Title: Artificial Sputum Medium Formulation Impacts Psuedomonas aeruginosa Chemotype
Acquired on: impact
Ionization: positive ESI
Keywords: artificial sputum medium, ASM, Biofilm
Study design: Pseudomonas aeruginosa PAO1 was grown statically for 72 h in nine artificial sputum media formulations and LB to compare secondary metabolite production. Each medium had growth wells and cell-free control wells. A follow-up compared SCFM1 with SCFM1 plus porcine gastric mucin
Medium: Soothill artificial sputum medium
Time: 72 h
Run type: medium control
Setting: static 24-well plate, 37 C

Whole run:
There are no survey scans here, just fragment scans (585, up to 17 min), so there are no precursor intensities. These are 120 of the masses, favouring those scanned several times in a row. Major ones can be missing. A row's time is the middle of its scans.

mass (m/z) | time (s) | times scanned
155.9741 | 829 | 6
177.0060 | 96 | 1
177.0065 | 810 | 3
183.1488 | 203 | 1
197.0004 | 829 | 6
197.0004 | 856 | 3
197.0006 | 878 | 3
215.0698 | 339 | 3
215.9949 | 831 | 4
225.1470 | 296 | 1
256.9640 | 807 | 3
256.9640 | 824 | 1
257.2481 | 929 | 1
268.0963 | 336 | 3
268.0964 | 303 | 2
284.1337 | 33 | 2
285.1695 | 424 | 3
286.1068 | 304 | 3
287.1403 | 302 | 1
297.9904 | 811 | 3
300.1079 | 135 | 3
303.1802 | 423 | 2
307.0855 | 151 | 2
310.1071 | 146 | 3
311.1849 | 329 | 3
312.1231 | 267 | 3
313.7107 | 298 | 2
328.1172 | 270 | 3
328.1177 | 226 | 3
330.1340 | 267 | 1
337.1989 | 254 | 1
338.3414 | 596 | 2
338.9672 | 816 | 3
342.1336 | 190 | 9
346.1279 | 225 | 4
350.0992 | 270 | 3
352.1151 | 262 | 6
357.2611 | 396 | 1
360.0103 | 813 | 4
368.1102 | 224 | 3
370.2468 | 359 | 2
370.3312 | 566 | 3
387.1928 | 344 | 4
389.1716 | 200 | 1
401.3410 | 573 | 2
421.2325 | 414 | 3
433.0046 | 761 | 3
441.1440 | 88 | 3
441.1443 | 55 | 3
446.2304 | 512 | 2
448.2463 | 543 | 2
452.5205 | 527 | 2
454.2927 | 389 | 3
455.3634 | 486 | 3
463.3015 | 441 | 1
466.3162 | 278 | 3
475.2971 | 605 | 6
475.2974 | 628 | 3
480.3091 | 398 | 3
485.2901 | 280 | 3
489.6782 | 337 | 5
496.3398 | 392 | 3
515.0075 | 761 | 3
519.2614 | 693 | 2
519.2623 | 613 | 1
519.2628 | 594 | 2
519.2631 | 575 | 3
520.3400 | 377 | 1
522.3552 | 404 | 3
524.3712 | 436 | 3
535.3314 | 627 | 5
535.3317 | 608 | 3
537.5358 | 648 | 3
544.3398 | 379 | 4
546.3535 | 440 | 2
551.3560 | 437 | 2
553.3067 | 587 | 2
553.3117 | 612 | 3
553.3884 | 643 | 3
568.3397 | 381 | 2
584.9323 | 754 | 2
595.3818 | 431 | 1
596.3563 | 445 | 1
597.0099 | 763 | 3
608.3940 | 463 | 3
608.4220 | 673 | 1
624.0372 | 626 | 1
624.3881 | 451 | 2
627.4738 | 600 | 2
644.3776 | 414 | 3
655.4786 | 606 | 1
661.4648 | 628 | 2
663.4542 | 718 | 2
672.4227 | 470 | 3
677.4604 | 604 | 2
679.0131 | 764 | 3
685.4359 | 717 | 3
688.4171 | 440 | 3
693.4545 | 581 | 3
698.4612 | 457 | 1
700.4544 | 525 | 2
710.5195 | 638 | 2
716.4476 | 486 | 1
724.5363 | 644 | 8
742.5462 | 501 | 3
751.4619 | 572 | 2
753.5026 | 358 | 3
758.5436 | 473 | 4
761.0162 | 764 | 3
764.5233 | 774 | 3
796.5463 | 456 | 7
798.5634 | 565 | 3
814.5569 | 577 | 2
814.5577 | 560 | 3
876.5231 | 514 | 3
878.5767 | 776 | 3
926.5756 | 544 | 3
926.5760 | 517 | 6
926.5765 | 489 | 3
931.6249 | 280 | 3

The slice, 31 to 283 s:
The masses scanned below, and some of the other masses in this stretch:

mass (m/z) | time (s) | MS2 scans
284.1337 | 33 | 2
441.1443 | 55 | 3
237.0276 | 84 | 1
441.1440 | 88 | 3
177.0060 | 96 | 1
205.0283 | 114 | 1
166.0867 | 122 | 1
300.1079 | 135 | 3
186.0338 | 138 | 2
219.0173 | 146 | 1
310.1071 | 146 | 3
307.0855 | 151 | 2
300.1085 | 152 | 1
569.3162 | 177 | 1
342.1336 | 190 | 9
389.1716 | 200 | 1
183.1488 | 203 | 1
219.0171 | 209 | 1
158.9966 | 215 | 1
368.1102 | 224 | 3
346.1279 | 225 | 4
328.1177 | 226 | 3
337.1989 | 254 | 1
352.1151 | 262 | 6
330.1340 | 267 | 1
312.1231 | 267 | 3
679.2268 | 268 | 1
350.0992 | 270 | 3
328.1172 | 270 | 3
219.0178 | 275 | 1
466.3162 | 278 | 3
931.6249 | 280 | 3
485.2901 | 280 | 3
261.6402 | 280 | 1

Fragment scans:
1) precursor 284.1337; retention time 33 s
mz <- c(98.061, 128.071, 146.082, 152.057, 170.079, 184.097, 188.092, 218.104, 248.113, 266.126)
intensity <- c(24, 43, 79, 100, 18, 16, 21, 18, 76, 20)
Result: The ion is C10H22NO8+.
Peaks: 128.071 C6H10NO2+ | 146.082 C6H12NO3+ | 152.057 C4H10NO5+ | 184.097 C9H14NO3+ | 188.092 C8H14NO4+ | 248.113 C10H18NO6+ (loss of 2 H2O)
Chance of each structure for C10H21NO8 [M+H]+: O=CC(NCC(O)C(O)CO)C(O)C(O)C(O)CO: 0.21 | something else: 0.79

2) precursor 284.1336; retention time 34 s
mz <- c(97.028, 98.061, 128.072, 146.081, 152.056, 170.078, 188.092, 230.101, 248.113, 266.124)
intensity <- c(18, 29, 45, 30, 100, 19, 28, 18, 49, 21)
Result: Best ion formula, uncertain: C10H22NO8+.
Peaks: 97.028 C5H5O2+ | 128.072 C6H10NO2+ | 146.081 C6H12NO3+ | 152.056 C4H10NO5+ | 188.092 C8H14NO4+ | 248.113 C10H18NO6+ (loss of 2 H2O) | 266.124 C10H20NO7+ (loss of H2O)

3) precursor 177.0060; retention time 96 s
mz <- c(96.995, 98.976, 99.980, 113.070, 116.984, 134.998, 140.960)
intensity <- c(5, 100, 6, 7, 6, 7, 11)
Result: Reads as inorganic or metal-containing ion.

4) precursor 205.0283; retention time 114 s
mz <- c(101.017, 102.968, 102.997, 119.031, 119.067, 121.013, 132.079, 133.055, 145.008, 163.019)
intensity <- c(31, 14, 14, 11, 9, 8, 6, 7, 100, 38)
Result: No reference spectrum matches. Formula: undetermined. Neutral losses: C2H2O to 163.019, C2H4O2 to 145.008.

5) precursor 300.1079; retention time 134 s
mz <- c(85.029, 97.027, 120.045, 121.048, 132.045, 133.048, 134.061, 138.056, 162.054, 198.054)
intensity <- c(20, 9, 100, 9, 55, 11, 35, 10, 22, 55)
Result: Likely formula C13H17NO7 ([M+H]+, ion C13H18NO7+).
Peaks: 85.029 C4H5O2+ | 120.045 C7H6NO+ | 132.045 C8H6NO+ | 134.061 C8H8NO+ | 138.056 C7H8NO2+ | 198.054 C12H8NO2+
Chance of each structure for C13H17NO7 [M+H]+: O=C(O)c1ccccc1NC1OC(CO)C(O)C(O)C1O: 0.41 | 2-[(3,4,5,6-tetrahydroxy-2-oxohexyl)amino]benzoic acid, O=C(O)c1ccccc1NCC(=O)C(O)C(O)C(O)CO: 0.14 | something else: 0.45

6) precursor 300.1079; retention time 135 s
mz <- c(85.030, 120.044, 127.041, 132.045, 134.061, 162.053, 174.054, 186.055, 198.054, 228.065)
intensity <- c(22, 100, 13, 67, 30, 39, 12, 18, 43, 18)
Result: Likely formula C13H17NO7 ([M+H]+, ion C13H18NO7+).
Peaks: 120.044 C7H6NO+ | 132.045 C8H6NO+ | 134.061 C8H8NO+ | 174.054 C10H8NO2+ | 186.055 C11H8NO2+ | 228.065 C13H10NO3+
Chance of each structure for C13H17NO7 [M+H]+: O=C(O)c1ccccc1NC1OC(CO)C(O)C(O)C1O: 0.41 | 2-[(3,4,5,6-tetrahydroxy-2-oxohexyl)amino]benzoic acid, O=C(O)c1ccccc1NCC(=O)C(O)C(O)C(O)CO: 0.14 | something else: 0.45

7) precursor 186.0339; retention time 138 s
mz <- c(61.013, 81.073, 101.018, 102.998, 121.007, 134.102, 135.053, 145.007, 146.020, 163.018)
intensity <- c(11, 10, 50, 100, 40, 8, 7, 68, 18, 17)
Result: Best ion formula, uncertain: C14H4N+. Possibly formed in the source. Some main peaks are unassigned, so the spectrum may be mixed.

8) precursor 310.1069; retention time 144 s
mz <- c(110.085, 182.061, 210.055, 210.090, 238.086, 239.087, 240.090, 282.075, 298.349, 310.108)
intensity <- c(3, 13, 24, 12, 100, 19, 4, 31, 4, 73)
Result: Best ion formula, uncertain: C18H16NO4+.
Peaks: 182.061 C12H8NO+ | 210.055 C13H8NO2+ | 238.086 C15H12NO2+ (loss of C3H4O2) | 282.075 C16H12NO4+ (loss of C2H4) | 310.108 C18H16NO4+ (precursor)

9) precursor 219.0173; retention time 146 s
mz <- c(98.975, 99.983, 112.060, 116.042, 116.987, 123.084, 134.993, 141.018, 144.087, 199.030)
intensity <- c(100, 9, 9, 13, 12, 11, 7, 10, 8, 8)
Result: Reads as inorganic or metal-containing ion.

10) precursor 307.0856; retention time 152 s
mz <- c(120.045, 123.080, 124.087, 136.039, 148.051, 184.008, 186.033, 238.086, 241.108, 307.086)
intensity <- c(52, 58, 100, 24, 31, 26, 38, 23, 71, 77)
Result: [M+H]+ of C13H14N4O3S; best candidate, uncertain: Cc1cc(C)nc(NS(=O)(=O)c2ccc(NC=O)cc2)n1. Class: Benzene and substituted derivatives.
Peaks: 120.045 C7H6NO+ | 124.087 C6H10N3+ | 136.039 C7H6NO2+ | 148.051 C7H6N3O+ | 184.008 C7H6NO3S+ | 186.033 C6H8N3O2S+ | 238.086 C13H10N4O+• | 241.108 C13H13N4O+ (loss of H2O2S) | 307.086 C13H15N4O3S+ (precursor)
Chance of each structure for C13H14N4O3S [M+H]+: Cc1cc(C)nc(NS(=O)(=O)c2ccc(NC=O)cc2)n1: 0.67 | something else: 0.33

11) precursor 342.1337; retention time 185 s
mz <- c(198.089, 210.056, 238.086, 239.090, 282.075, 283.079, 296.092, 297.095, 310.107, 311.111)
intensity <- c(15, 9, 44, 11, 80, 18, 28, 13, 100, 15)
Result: The ion is C19H20NO5+.
Peaks: 198.089 C10H14O4+• | 210.056 C13H8NO2+ | 238.086 C15H12NO2+ | 296.092 C17H14NO4+ (loss of C2H6O) | 310.107 C18H16NO4+ (loss of CH4O)

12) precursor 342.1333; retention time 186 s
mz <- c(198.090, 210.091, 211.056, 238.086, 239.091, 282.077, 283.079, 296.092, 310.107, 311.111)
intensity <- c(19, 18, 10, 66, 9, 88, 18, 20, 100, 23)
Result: Likely formula C19H19NO5 ([M+H]+, ion C19H20NO5+).
Peaks: 198.090 C10H14O4+• | 210.091 C14H12NO+ | 238.086 C15H12NO2+ | 282.077 C16H12NO4+ (loss of C3H8O) | 296.092 C17H14NO4+ (loss of C2H6O) | 310.107 C18H16NO4+ (loss of CH4O)

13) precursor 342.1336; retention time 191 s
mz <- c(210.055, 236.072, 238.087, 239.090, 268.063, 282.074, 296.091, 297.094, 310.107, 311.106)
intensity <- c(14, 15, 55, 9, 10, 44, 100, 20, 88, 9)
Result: The ion is C19H20NO5+.
Peaks: 210.055 C13H8NO2+ | 236.072 C15H10NO2+ | 238.087 C15H12NO2+ | 296.091 C17H14NO4+ (loss of C2H6O) | 310.107 C18H16NO4+ (loss of CH4O)

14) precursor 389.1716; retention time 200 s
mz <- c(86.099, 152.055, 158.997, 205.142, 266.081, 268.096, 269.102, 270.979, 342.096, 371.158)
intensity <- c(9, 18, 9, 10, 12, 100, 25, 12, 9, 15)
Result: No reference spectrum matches. Formula: undetermined.

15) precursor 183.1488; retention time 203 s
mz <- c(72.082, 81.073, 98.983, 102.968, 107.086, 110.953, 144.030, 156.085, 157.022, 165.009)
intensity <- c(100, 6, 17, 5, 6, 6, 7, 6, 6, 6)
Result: Likely formula C10H18N2O ([M+H]+, ion C10H19N2O+). A better scan would help confirm this.
Peaks: 72.082 C4H10N+ | 107.086 C8H11+ (loss of C2H8N2O)

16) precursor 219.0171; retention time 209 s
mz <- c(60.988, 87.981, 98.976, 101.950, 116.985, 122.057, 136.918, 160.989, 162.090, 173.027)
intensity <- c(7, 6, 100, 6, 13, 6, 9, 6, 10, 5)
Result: Reads as inorganic or metal-containing ion. A better scan would help confirm this.

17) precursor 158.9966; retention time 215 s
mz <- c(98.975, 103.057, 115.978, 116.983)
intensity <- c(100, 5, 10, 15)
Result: Reads as inorganic or metal-containing ion.

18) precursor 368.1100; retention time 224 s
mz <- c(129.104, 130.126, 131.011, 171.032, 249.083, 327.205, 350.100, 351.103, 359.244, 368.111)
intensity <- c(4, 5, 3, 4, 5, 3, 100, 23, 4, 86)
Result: Best ion formula, uncertain: C18H19NNaO6+. Another ion of the same compound would help confirm this.
Peaks: 350.100 C18H17NNaO5+ (loss of H2O) | 368.111 C18H19NNaO6+ (precursor)

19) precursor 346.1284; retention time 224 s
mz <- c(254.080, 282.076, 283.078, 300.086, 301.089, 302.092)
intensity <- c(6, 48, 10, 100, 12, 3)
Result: Best ion formula, uncertain: C18H20NO6+.
Peaks: 254.080 C15H12NO3+ (loss of C3H8O3) | 282.076 C16H12NO4+ | 300.086 C16H14NO5+ (loss of C2H6O)

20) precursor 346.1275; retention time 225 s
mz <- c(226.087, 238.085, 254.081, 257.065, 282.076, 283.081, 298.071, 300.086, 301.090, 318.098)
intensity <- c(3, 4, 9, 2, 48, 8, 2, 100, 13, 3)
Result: Likely formula C18H19NO6 ([M+H]+, ion C18H20NO6+).
Peaks: 254.081 C15H12NO3+ (loss of C3H8O3) | 282.076 C16H12NO4+ | 300.086 C16H14NO5+ (loss of C2H6O)

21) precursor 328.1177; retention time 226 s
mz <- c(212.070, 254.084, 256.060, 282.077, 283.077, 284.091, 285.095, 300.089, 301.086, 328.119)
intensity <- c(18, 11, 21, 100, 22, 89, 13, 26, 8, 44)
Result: The ion is C18H18NO5+.
Peaks: 212.070 C10H12O5+• | 256.060 C14H10NO4+ (loss of C4H8O) | 282.077 C16H12NO4+ (loss of C2H6O) | 284.091 C16H14NO4+ (loss of C2H4O) | 300.089 C16H14NO5+ (loss of C2H4) | 328.119 C18H18NO5+ (precursor)

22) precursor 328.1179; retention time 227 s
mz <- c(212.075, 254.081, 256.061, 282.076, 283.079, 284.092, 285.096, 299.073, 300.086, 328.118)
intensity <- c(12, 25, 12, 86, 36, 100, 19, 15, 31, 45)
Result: The ion is C18H18NO5+.
Peaks: 254.081 C15H12NO3+ (loss of C3H6O2) | 256.061 C14H10NO4+ (loss of C4H8O) | 282.076 C16H12NO4+ (loss of C2H6O) | 284.092 C16H14NO4+ (loss of C2H4O) | 300.086 C16H14NO5+ (loss of C2H4) | 328.118 C18H18NO5+ (precursor)

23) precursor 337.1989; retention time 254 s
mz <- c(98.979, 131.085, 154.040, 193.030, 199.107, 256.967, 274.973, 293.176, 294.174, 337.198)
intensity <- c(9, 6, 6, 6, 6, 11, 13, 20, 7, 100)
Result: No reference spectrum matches. Formula: undetermined.

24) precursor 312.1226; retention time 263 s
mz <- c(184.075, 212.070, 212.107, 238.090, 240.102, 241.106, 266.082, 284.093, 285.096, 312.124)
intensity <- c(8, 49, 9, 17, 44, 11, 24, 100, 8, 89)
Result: The ion is C18H18NO4+.
Peaks: 184.075 C12H10NO+ | 212.070 C13H10NO2+ | 212.107 C14H14NO+ | 240.102 C15H14NO2+ (loss of C3H4O2) | 266.082 C16H12NO3+ (loss of C2H6O) | 284.093 C16H14NO4+ (loss of C2H4) | 312.124 C18H18NO4+ (precursor)

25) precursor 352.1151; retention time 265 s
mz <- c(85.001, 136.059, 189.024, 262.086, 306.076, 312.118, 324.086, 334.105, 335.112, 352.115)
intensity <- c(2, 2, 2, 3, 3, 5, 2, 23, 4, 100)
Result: Best ion formula, uncertain: C18H19NNaO5+.
Peaks: 324.086 C16H15NNaO5+ (loss of C2H4) | 334.105 C18H17NNaO4+ (loss of H2O) | 335.112 C18H18NNaO4+• | 352.115 C18H19NNaO5+ (precursor)

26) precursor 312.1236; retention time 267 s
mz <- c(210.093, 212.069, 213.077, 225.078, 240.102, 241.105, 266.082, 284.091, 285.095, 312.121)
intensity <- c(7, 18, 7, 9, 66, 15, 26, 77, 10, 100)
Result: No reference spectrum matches. Ranked ion formulas (unconfirmed): C18H18NO4+, score 0.85. Under C18H18NO4+: fragment formulas: 284.091 C16H14NO4+, 266.082 C16H12NO3+, 240.102 C15H14NO2+. Neutral losses: C2H6O to 266.082.

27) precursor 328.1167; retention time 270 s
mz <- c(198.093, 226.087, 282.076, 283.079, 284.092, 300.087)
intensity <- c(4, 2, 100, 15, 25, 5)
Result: Likely formula C18H17NO5 ([M+H]+, ion C18H18NO5+).
Peaks: 282.076 C16H12NO4+ (loss of C2H6O) | 284.092 C16H14NO4+ (loss of C2H4O) | 300.087 C16H14NO5+ (loss of C2H4)

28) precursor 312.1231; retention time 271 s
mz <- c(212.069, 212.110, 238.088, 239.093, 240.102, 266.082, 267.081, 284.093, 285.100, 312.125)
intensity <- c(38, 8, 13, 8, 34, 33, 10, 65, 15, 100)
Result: Likely formula C18H17NO4 ([M+H]+, ion C18H18NO4+). A better scan would help confirm this.
Peaks: 240.102 C15H14NO2+ (loss of C3H4O2) | 266.082 C16H12NO3+ (loss of C2H6O) | 284.093 C16H14NO4+ (loss of C2H4) | 285.100 C16H15NO4+• | 312.125 C18H18NO4+ (precursor)

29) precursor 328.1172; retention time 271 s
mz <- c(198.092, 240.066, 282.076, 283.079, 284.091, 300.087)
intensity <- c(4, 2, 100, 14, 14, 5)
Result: Likely formula C18H17NO5 ([M+H]+, ion C18H18NO5+).
Peaks: 198.092 C13H12NO+ | 282.076 C16H12NO4+ (loss of C2H6O) | 284.091 C16H14NO4+ (loss of C2H4O) | 300.087 C16H14NO5+ (loss of C2H4)

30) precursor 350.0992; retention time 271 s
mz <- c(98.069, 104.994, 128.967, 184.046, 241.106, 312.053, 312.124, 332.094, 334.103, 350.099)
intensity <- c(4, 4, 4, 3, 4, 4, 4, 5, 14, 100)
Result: Comes out with scan 27, and together they fit one molecule, C18H17NO5, as [M+H]+ there and [M+Na]+ here. So this ion is probably C18H17NNaO5+.

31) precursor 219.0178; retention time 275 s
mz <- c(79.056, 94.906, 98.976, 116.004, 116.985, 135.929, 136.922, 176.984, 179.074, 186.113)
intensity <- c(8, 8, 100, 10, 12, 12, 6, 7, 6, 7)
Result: Reads as inorganic or metal-containing ion.

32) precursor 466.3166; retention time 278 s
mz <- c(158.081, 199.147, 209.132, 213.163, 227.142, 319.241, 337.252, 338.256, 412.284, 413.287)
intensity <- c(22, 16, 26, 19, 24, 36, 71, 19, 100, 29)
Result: [M+H]+ of glycocholic acid (C26H43NO6); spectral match. C(C)(CCC(=O)NCC(=O)O)C1CCC2C3C(O)CC4CC(O)CCC4(C)C3CC(O)C12C. (Lipids and lipid-like molecules / Steroids and steroid derivatives).
Peaks: 158.081 C7H12NO3+ (*C(C)CCC(=O)NCC(=O)O) | 209.132 C16H17+ | 213.163 C16H21+ | 227.142 C16H19O+ | 319.241 C24H31+ | 337.252 C24H33O+ | 412.284 C26H38NO3+ (loss of 3 H2O)

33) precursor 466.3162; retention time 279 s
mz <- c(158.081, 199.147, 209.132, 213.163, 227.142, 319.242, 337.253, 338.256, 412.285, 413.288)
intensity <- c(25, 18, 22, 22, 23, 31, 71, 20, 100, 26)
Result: [M+H]+, C26H43NO6, CC(CCC(=O)NCC(=O)O)C1CCC2C3C(O)CC4CC(O)CCC4(C)C3CC(O)C12C, glycocholic acid [level 2]. Class: Steroids and steroid derivatives.
Peaks: 158.081 C7H12NO3+ (*C(C)CCC(=O)NCC(=O)O) | 209.132 C16H17+ | 227.142 C16H19O+ | 319.242 C24H31+ | 337.253 C24H33O+ | 412.285 C26H38NO3+ (loss of 3 H2O)

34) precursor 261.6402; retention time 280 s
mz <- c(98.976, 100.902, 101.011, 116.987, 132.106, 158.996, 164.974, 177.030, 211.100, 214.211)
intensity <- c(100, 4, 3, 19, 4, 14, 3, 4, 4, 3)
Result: Reads as inorganic or metal-containing ion.

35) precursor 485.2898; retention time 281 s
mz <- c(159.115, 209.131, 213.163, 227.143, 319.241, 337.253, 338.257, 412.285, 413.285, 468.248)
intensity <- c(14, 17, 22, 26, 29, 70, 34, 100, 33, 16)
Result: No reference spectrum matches. Formula: undetermined.

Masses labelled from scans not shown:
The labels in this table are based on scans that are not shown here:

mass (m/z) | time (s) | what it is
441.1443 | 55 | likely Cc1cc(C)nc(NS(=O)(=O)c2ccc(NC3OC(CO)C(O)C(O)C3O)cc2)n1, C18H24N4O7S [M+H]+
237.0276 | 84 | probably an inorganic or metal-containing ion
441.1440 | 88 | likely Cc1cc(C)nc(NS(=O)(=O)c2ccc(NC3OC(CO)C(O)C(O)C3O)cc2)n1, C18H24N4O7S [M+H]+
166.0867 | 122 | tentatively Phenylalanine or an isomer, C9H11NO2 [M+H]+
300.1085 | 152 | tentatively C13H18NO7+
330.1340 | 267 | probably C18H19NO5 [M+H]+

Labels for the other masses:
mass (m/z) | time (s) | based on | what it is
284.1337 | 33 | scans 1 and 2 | C10H22NO8+
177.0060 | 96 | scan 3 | probably an inorganic or metal-containing ion
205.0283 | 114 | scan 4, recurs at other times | unknown (perhaps background, or a peak's tail)
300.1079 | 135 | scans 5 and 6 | probably C13H17NO7 [M+H]+
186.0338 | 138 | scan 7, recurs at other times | tentatively C14H4N+ (the spectrum may be mixed) (perhaps background, or a peak's tail)
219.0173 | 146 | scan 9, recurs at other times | probably an inorganic or metal-containing ion (perhaps background, or a peak's tail)
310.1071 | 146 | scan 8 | tentatively C18H16NO4+
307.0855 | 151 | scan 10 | tentatively Cc1cc(C)nc(NS(=O)(=O)c2ccc(NC=O)cc2)n1, C13H14N4O3S [M+H]+
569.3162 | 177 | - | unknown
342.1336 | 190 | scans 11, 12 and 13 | probably C19H19NO5 [M+H]+
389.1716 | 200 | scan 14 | unknown
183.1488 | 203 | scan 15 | probably C10H18N2O [M+H]+
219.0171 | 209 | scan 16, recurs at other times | probably an inorganic or metal-containing ion (perhaps background, or a peak's tail)
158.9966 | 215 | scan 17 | probably an inorganic or metal-containing ion
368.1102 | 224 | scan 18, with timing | probably [M+Na]+ of the molecule that gives 346.1279 (C18H19NO6)
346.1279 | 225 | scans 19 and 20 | probably C18H19NO6 [M+H]+
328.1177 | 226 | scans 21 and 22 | C18H18NO5+
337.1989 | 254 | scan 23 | unknown
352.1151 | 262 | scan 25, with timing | probably [M+Na]+ of the molecule that gives 330.1340 (C18H19NO5)
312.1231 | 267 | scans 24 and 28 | probably C18H17NO4 [M+H]+
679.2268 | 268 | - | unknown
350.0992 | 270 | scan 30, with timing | probably [M+Na]+ of the molecule that gives 328.1172 (C18H17NO5)
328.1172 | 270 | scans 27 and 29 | probably C18H17NO5 [M+H]+
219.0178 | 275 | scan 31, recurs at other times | probably an inorganic or metal-containing ion (perhaps background, or a peak's tail)
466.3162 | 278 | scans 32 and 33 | putatively glycocholic acid, C26H43NO6 [M+H]+
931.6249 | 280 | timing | probably [2M+H]+ of the molecule that gives 466.3162 (putatively glycocholic acid)
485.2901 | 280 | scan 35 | unknown
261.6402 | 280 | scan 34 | probably an inorganic or metal-containing ion

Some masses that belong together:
- At 225 s, 2 masses probably come from one molecule, C18H19NO6: 346.1279 [M+H]+ and 368.1102 [M+Na]+.
- At 267 s, 2 masses probably come from one molecule, C18H19NO5: 330.1340 [M+H]+ and 352.1151 [M+Na]+.
- At 270 s, 2 masses probably come from one molecule, C18H17NO5: 328.1172 [M+H]+ and 350.0992 [M+Na]+.
- At 278 s, 2 masses probably come from one molecule, putatively glycocholic acid (C26H43NO6): 466.3162 [M+H]+ and 931.6249 [2M+H]+.